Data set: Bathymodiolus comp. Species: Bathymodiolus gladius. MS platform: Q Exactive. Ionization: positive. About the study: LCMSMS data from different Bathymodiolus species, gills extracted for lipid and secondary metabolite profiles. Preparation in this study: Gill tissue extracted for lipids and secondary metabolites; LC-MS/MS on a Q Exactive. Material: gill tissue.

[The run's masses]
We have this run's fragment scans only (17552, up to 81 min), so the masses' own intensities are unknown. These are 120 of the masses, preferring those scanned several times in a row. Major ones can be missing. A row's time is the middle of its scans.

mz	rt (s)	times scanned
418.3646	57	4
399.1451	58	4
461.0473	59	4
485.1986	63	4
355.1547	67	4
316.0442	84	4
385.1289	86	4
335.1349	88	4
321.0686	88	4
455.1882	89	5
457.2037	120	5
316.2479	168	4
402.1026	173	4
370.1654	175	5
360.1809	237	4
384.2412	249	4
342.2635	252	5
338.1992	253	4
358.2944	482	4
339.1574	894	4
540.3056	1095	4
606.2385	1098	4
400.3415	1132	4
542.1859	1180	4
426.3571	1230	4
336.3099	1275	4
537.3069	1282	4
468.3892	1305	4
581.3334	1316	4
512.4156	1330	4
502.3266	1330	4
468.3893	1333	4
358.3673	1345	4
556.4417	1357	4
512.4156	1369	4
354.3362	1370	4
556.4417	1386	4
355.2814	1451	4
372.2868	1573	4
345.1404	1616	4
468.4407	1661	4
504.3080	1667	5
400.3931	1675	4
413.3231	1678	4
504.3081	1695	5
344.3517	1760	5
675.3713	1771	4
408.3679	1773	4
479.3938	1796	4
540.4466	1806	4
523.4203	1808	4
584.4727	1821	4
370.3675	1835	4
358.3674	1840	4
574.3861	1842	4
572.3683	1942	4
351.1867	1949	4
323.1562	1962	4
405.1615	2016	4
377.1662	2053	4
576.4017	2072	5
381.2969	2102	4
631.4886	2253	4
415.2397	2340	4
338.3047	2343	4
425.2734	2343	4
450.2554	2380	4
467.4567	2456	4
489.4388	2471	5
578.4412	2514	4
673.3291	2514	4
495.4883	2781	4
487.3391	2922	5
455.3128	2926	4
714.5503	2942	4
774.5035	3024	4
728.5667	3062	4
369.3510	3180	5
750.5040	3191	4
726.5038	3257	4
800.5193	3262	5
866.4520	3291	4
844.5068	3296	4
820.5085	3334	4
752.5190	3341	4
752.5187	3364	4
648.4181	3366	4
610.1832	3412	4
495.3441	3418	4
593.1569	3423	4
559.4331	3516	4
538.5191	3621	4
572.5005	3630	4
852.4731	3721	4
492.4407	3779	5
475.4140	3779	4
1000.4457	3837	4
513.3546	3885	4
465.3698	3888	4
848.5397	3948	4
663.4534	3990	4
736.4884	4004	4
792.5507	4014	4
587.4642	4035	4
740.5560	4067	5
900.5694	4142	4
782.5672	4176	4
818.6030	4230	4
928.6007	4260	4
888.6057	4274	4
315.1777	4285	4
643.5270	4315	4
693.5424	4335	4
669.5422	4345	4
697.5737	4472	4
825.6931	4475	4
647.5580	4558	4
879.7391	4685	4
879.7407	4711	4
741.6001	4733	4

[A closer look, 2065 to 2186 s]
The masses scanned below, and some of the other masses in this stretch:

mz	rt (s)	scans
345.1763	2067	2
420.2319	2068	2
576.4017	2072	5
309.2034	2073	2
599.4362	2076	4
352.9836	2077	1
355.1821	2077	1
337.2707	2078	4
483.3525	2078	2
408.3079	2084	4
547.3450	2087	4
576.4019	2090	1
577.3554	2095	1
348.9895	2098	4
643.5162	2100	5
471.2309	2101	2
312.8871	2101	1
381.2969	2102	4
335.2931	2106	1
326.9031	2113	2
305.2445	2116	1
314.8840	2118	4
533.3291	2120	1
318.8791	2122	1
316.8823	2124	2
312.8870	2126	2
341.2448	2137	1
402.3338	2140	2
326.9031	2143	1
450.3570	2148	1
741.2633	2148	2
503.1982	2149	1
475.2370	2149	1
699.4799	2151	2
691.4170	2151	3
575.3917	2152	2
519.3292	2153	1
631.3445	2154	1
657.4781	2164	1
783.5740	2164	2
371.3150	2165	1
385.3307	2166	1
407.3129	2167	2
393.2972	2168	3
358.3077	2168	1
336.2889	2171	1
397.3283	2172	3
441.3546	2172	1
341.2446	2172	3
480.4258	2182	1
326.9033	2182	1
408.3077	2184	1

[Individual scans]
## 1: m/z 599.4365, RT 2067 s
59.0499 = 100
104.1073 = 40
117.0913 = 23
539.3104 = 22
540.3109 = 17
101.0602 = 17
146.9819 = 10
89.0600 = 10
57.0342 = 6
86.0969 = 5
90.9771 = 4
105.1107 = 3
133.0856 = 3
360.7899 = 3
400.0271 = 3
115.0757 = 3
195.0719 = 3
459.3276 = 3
[M+H]+ of C30H62O11; a weak lead is CC(O)COC(C)COC(C)COC(C)COC(C)COCC(C)OCC(C)OCC(C)OCC(C)OCC(C)O or something close to it. Class: Organooxygen compounds.
Peaks:
  57.0342 = C3H5O+
  59.0499 = C3H7O+
  89.0600 = C4H9O2+
  101.0602 = C5H9O2+
  117.0913 = C6H13O2+

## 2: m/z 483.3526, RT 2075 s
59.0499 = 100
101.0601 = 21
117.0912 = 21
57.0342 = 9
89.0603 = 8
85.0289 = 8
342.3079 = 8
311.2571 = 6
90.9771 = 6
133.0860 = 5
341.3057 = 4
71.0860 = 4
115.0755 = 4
[M+H]+ of C24H50O9; probably PPG (8), CC(O)COC(C)COC(C)COC(C)COC(C)COC(C)COC(C)COC(C)CO or a near isomer. Class: Organooxygen compounds.
Possible structures for C24H50O9 [M+H]+ (probability):
  PPG (8), CC(O)COC(C)COC(C)COC(C)COC(C)COC(C)COC(C)COC(C)CO 23%
  CC(O)COC(C)COC(C)COC(C)COCC(C)OCC(C)OCC(C)OCC(C)O 13%
  not listed 64%
Peaks:
  57.0342 = C3H5O+
  59.0499 = C3H7O+
  71.0860 = C5H11+
  85.0289 = C4H5O2+
  89.0603 = C4H9O2+
  101.0601 = C5H9O2+
  117.0912 = C6H13O2+
  133.0860 = C6H13O3+
  341.3057 = C21H41O3+

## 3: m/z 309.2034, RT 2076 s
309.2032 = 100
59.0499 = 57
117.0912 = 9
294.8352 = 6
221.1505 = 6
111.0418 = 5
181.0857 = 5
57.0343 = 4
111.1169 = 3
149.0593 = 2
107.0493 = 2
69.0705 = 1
[M+Na]+ of C16H30O4; best candidate, uncertain: 2,2,4-Trimethyl-1,3-pentadienol diisobutyrate, CC(C)C(=O)OCC(C)(C)C(OC(=O)C(C)C)C(C)C.
Possible structures for C16H30O4 [M+Na]+ (probability):
  2,2,4-Trimethyl-1,3-pentadienol diisobutyrate, CC(C)C(=O)OCC(C)(C)C(OC(=O)C(C)C)C(C)C 52%
  not listed 48%
Peaks:
  57.0343 = C3H5O+
  59.0499 = C3H7O+
  111.0418 = C4H8NaO2+ (C12H22O2 lost)
  111.1169 = C8H15+ (C8H15NaO4 lost)
  117.0912 = C6H13O2+ (C10H17NaO2 lost)
  309.2032 = precursor

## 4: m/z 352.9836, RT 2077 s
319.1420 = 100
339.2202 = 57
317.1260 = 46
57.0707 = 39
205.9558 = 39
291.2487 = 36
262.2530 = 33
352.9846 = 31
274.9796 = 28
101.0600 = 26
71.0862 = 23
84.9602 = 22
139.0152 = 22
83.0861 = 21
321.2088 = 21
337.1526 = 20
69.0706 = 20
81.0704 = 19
Small ions: 101.0600 C5H9O2+, 83.0861 C6H11+, 81.0704 C6H9+, 71.0862 C5H11+, 69.0706 C5H9+. No confident formula. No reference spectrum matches.

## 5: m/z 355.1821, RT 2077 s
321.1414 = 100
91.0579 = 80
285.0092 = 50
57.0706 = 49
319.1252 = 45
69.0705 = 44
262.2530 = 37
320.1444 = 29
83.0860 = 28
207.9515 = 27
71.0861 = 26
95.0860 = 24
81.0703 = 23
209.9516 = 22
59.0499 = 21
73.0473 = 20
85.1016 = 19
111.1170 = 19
Small ions: 111.1170 C8H15+, 95.0860 C7H11+, 85.1016 C6H13+, 83.0860 C6H11+, 81.0703 C6H9+, 71.0861 C5H11+, 69.0705 C5H9+. No confident formula. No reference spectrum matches.

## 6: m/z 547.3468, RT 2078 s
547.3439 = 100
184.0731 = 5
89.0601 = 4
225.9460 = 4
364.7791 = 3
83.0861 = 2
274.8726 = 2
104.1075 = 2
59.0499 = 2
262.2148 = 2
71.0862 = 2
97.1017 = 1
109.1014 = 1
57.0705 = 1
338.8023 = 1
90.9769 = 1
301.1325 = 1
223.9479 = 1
Small ions: 109.1014 C8H13+, 104.1075 C5H14NO+, 97.1017 C7H13+, 89.0601 C4H9O2+, 83.0861 C6H11+, 71.0862 C5H11+, 57.0705 C4H9+. Possible markers: 104.1075 (choline), 89.0601 (polyethylene glycol unit). No confident formula. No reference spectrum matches.

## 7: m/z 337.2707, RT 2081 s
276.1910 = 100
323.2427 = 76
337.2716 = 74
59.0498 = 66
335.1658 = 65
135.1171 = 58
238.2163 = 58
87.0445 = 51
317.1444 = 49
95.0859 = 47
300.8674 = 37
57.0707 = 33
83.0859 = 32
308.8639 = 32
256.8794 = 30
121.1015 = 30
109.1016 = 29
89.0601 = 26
Small ions: 135.1171 C10H15+, 121.1015 C9H13+, 109.1016 C8H13+, 95.0859 C7H11+, 89.0601 C4H9O2+, 87.0445 C4H7O2+, 83.0859 C6H11+, 59.0498 C3H7O+. Possible markers: 89.0601 (polyethylene glycol unit). No confident formula. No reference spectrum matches.

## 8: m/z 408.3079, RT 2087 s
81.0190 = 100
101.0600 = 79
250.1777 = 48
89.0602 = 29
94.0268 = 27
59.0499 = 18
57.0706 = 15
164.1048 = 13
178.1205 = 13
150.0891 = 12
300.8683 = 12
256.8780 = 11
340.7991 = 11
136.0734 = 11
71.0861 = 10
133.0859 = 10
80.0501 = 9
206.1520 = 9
Small ions: 133.0859 C6H13O3+, 101.0600 C5H9O2+, 89.0602 C4H9O2+, 80.0501 C5H6N+, 71.0861 C5H11+. Possible markers: 89.0602 (polyethylene glycol unit). No confident formula. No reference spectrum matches.

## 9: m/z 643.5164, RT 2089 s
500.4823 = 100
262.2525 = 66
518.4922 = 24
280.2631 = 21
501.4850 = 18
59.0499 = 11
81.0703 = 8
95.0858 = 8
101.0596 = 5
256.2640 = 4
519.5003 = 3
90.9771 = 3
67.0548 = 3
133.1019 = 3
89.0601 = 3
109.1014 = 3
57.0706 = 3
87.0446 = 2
[M+H]+ of C36H71N2O5P; a weak lead is CCCCCCCCCC=CCCC=CC(O)C(COP(=O)(O)CCN)NC(=O)CCCCCCCCCCCCCCC or something close to it.

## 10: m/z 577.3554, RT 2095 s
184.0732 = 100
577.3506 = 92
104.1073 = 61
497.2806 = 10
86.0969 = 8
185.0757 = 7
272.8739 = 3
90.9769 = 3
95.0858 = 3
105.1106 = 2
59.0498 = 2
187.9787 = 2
Small ions: 104.1073 C5H14NO+, 86.0969 C5H12N+. Possible markers: 104.1073 (choline). No confident formula. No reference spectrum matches.

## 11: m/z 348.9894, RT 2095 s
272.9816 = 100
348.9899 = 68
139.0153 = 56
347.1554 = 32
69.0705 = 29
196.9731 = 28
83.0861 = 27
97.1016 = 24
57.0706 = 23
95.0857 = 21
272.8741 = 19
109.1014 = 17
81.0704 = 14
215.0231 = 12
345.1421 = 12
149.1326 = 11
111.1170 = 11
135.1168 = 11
Likely formula C9H18Cl3O4P ([M+Na]+, ion C9H18Cl3NaO4P+).

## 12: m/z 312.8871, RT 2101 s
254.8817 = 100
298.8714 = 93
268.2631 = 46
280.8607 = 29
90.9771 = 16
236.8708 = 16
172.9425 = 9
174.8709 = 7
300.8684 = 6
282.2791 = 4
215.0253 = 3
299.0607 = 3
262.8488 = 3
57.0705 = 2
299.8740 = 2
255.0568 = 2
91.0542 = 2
Likely inorganic or metal-containing ion.

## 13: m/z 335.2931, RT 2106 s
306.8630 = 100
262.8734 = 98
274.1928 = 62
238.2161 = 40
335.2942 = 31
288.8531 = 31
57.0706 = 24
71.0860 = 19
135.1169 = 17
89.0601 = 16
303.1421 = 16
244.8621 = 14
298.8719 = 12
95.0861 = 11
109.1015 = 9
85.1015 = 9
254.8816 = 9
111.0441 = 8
Small ions: 135.1169 C10H15+, 111.0441 C6H7O2+, 109.1015 C8H13+, 95.0861 C7H11+, 89.0601 C4H9O2+, 85.1015 C6H13+, 71.0860 C5H11+, 57.0706 C4H9+. Possible markers: 89.0601 (polyethylene glycol unit). No confident formula. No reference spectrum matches.

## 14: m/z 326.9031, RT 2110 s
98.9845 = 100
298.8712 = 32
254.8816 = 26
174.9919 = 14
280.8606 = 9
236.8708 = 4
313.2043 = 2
Likely inorganic or metal-containing ion.

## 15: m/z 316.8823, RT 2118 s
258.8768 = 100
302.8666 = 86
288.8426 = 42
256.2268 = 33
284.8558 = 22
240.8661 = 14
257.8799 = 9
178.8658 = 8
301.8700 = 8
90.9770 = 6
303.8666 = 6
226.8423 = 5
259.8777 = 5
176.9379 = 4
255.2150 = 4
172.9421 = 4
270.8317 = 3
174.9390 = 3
Likely inorganic or metal-containing ion.

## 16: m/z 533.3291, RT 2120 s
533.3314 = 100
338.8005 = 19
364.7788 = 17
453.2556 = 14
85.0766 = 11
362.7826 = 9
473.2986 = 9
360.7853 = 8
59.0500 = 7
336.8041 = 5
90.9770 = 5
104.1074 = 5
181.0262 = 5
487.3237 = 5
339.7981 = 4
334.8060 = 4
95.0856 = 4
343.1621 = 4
Small ions: 104.1074 C5H14NO+, 95.0856 C7H11+, 85.0766 C4H9N2+. Possible markers: 104.1074 (choline). No confident formula. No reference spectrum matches.

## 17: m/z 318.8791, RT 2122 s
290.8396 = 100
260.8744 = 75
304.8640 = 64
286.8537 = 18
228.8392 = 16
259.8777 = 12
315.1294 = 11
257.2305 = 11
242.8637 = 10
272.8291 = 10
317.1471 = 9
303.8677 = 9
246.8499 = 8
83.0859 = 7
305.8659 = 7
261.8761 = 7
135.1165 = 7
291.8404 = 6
Likely inorganic or metal-containing ion.

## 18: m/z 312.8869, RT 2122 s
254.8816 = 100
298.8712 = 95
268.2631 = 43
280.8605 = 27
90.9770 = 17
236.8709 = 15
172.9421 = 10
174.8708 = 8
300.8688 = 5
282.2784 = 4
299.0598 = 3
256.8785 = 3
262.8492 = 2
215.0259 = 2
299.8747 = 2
Likely inorganic or metal-containing ion.

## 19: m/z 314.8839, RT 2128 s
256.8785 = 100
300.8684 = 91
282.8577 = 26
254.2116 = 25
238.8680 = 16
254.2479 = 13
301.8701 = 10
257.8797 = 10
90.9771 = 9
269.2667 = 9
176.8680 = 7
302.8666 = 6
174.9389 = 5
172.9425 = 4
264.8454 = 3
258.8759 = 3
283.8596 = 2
Likely inorganic or metal-containing ion.

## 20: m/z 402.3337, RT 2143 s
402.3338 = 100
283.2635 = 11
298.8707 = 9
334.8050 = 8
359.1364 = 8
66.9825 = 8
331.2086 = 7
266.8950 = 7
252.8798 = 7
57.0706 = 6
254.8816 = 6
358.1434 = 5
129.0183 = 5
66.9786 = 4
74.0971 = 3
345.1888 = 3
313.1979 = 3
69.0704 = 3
Composition C24H45NNaO2+; not identified further. This ion alone may not settle the call.

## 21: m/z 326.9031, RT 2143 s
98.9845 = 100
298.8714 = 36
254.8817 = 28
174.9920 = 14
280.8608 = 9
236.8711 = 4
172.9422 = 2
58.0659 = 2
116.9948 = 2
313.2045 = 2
Likely inorganic or metal-containing ion.

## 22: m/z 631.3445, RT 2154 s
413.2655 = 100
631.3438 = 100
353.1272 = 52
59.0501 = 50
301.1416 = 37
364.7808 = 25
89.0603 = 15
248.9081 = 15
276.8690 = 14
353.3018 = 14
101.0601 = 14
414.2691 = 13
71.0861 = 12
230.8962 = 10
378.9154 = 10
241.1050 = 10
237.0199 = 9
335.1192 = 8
Small ions: 101.0601 C5H9O2+, 89.0603 C4H9O2+, 71.0861 C5H11+. Possible markers: 89.0603 (polyethylene glycol unit). No confident formula. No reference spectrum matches.

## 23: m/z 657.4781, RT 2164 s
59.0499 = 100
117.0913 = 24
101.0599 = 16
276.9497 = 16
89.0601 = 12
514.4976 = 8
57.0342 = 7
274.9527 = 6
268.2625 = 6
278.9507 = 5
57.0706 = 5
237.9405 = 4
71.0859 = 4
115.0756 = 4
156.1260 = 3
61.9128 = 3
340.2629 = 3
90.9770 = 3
[M+H]+ of C33H68O12; best candidate, uncertain: PPG (11), CC(O)COC(C)COC(C)COC(C)COC(C)COC(C)COC(C)COC(C)COC(C)COC(C)COC(C)CO. Class: Organooxygen compounds.
Possible structures for C33H68O12 [M+H]+ (probability):
  PPG (11), CC(O)COC(C)COC(C)COC(C)COC(C)COC(C)COC(C)COC(C)COC(C)COC(C)COC(C)CO 66%
  not listed 34%
Peaks:
  57.0342 = C3H5O+
  57.0706 = C4H9+
  59.0499 = C3H7O+
  89.0601 = C4H9O2+
  101.0599 = C5H9O2+
  117.0913 = C6H13O2+

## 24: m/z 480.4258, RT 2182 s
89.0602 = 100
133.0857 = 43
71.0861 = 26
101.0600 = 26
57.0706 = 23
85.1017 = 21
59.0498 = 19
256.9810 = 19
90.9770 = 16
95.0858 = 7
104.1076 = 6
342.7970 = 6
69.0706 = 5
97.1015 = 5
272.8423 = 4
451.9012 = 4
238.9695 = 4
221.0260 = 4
Likely formula C26H54O6 ([M+NH4]+, ion C26H58NO6+).
Possible structures for C26H54O6 [M+NH4]+ (probability):
  2-[2-[2-[2-(2-hexadecoxyethoxy)ethoxy]ethoxy]ethoxy]ethanol, CCCCCCCCCCCCCCCCOCCOCCOCCOCCOCCO 46%
  not listed 54%
Peaks:
  57.0706 = C4H9+
  59.0498 = C3H7O+
  69.0706 = C5H9+
  71.0861 = C5H11+
  85.1017 = C6H13+
  95.0858 = C7H11+
  97.1015 = C7H13+
  101.0600 = C5H9O2+

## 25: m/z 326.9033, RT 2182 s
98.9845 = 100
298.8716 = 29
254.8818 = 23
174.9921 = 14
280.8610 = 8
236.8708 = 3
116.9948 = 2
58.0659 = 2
Likely inorganic or metal-containing ion.

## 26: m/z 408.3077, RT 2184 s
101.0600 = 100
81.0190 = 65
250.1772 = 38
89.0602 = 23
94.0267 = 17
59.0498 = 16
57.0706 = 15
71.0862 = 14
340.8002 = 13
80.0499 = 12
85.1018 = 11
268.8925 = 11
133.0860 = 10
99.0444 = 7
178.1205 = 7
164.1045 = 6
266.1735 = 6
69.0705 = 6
Small ions: 133.0860 C6H13O3+, 101.0600 C5H9O2+, 99.0444 C5H7O2+, 89.0602 C4H9O2+, 85.1018 C6H13+, 80.0499 C5H6N+, 71.0862 C5H11+, 69.0705 C5H9+, 59.0498 C3H7O+. Possible markers: 89.0602 (polyethylene glycol unit). No confident formula. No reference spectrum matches.

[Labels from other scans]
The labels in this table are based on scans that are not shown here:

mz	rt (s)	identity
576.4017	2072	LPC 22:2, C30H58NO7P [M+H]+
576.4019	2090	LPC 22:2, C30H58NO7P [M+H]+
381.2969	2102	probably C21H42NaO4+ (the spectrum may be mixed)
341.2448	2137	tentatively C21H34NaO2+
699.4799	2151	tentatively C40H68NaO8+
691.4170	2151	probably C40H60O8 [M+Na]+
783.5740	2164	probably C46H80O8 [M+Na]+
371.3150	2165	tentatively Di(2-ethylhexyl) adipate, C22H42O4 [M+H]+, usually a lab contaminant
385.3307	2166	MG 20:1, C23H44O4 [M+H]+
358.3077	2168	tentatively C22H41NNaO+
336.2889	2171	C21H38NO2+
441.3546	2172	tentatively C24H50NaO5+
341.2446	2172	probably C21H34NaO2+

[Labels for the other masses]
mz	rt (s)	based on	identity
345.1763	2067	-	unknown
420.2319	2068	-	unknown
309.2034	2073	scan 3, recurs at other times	tentatively 2,2,4-Trimethyl-1,3-pentadienol diisobutyrate, C16H30O4 [M+Na]+, usually a lab contaminant (perhaps background, or a peak's tail)
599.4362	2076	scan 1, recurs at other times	tentatively CC(O)COC(C)COC(C)COC(C)COC(C)COCC(C)OCC(C)OCC(C)OCC(C)OCC(C)O or an isomer, C30H62O11 [M+H]+, usually a lab contaminant (perhaps background, or a peak's tail)
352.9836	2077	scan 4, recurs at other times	unknown (perhaps background, or a peak's tail)
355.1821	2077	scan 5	unknown
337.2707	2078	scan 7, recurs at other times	unknown (perhaps background, or a peak's tail)
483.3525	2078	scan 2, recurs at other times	likely PPG (8) or an isomer, C24H50O9 [M+H]+, usually a lab contaminant (perhaps background, or a peak's tail)
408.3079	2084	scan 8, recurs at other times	unknown (perhaps background, or a peak's tail)
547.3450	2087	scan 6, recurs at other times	unknown (perhaps background, or a peak's tail)
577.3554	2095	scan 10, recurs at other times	unknown (perhaps background, or a peak's tail)
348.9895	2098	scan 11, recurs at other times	probably C9H18Cl3O4P [M+Na]+ (perhaps background, or a peak's tail)
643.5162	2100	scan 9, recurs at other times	tentatively CCCCCCCCCC=CCCC=CC(O)C(COP(=O)(O)CCN)NC(=O)CCCCCCCCCCCCCCC or an isomer, C36H71N2O5P [M+H]+ (perhaps background, or a peak's tail)
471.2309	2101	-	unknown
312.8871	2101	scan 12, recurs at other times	probably an inorganic or metal-containing ion (perhaps background, or a peak's tail)
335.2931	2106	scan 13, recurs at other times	unknown (perhaps background, or a peak's tail)
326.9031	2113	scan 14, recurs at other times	probably an inorganic or metal-containing ion (perhaps background, or a peak's tail)
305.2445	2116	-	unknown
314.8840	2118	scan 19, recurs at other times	probably an inorganic or metal-containing ion (perhaps background, or a peak's tail)
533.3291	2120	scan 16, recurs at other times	unknown (perhaps background, or a peak's tail)
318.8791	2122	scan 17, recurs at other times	probably an inorganic or metal-containing ion (perhaps background, or a peak's tail)
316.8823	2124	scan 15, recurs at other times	probably an inorganic or metal-containing ion (perhaps background, or a peak's tail)
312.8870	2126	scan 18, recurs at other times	probably an inorganic or metal-containing ion (perhaps background, or a peak's tail)
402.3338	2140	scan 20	probably C24H45NNaO2+
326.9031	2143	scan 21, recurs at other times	probably an inorganic or metal-containing ion (perhaps background, or a peak's tail)
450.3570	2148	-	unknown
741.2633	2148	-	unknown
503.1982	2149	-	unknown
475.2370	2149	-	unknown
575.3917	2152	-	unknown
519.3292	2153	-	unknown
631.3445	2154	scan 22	unknown
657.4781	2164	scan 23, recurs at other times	tentatively PPG (11), C33H68O12 [M+H]+, usually a lab contaminant (perhaps background, or a peak's tail)
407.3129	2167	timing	probably [M+Na]+ of the molecule that gives 385.3307 (MG 20:1)
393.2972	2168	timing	probably [M+Na]+ of the molecule that gives 371.3150 (tentatively Di(2-ethylhexyl) adipate), usually a lab contaminant
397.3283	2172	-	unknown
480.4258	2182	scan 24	probably C26H54O6 [M+NH4]+
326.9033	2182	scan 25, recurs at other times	probably an inorganic or metal-containing ion (perhaps background, or a peak's tail)
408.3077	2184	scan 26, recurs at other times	unknown (perhaps background, or a peak's tail)

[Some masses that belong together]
- At 2165 s, 2 masses probably come from one molecule, tentatively Di(2-ethylhexyl) adipate (C22H42O4), usually a lab contaminant: 371.3150 [M+H]+ and 393.2972 [M+Na]+.
- At 2166 s, 2 masses probably come from one molecule, MG 20:1 (C23H44O4): 385.3307 [M+H]+ and 407.3129 [M+Na]+.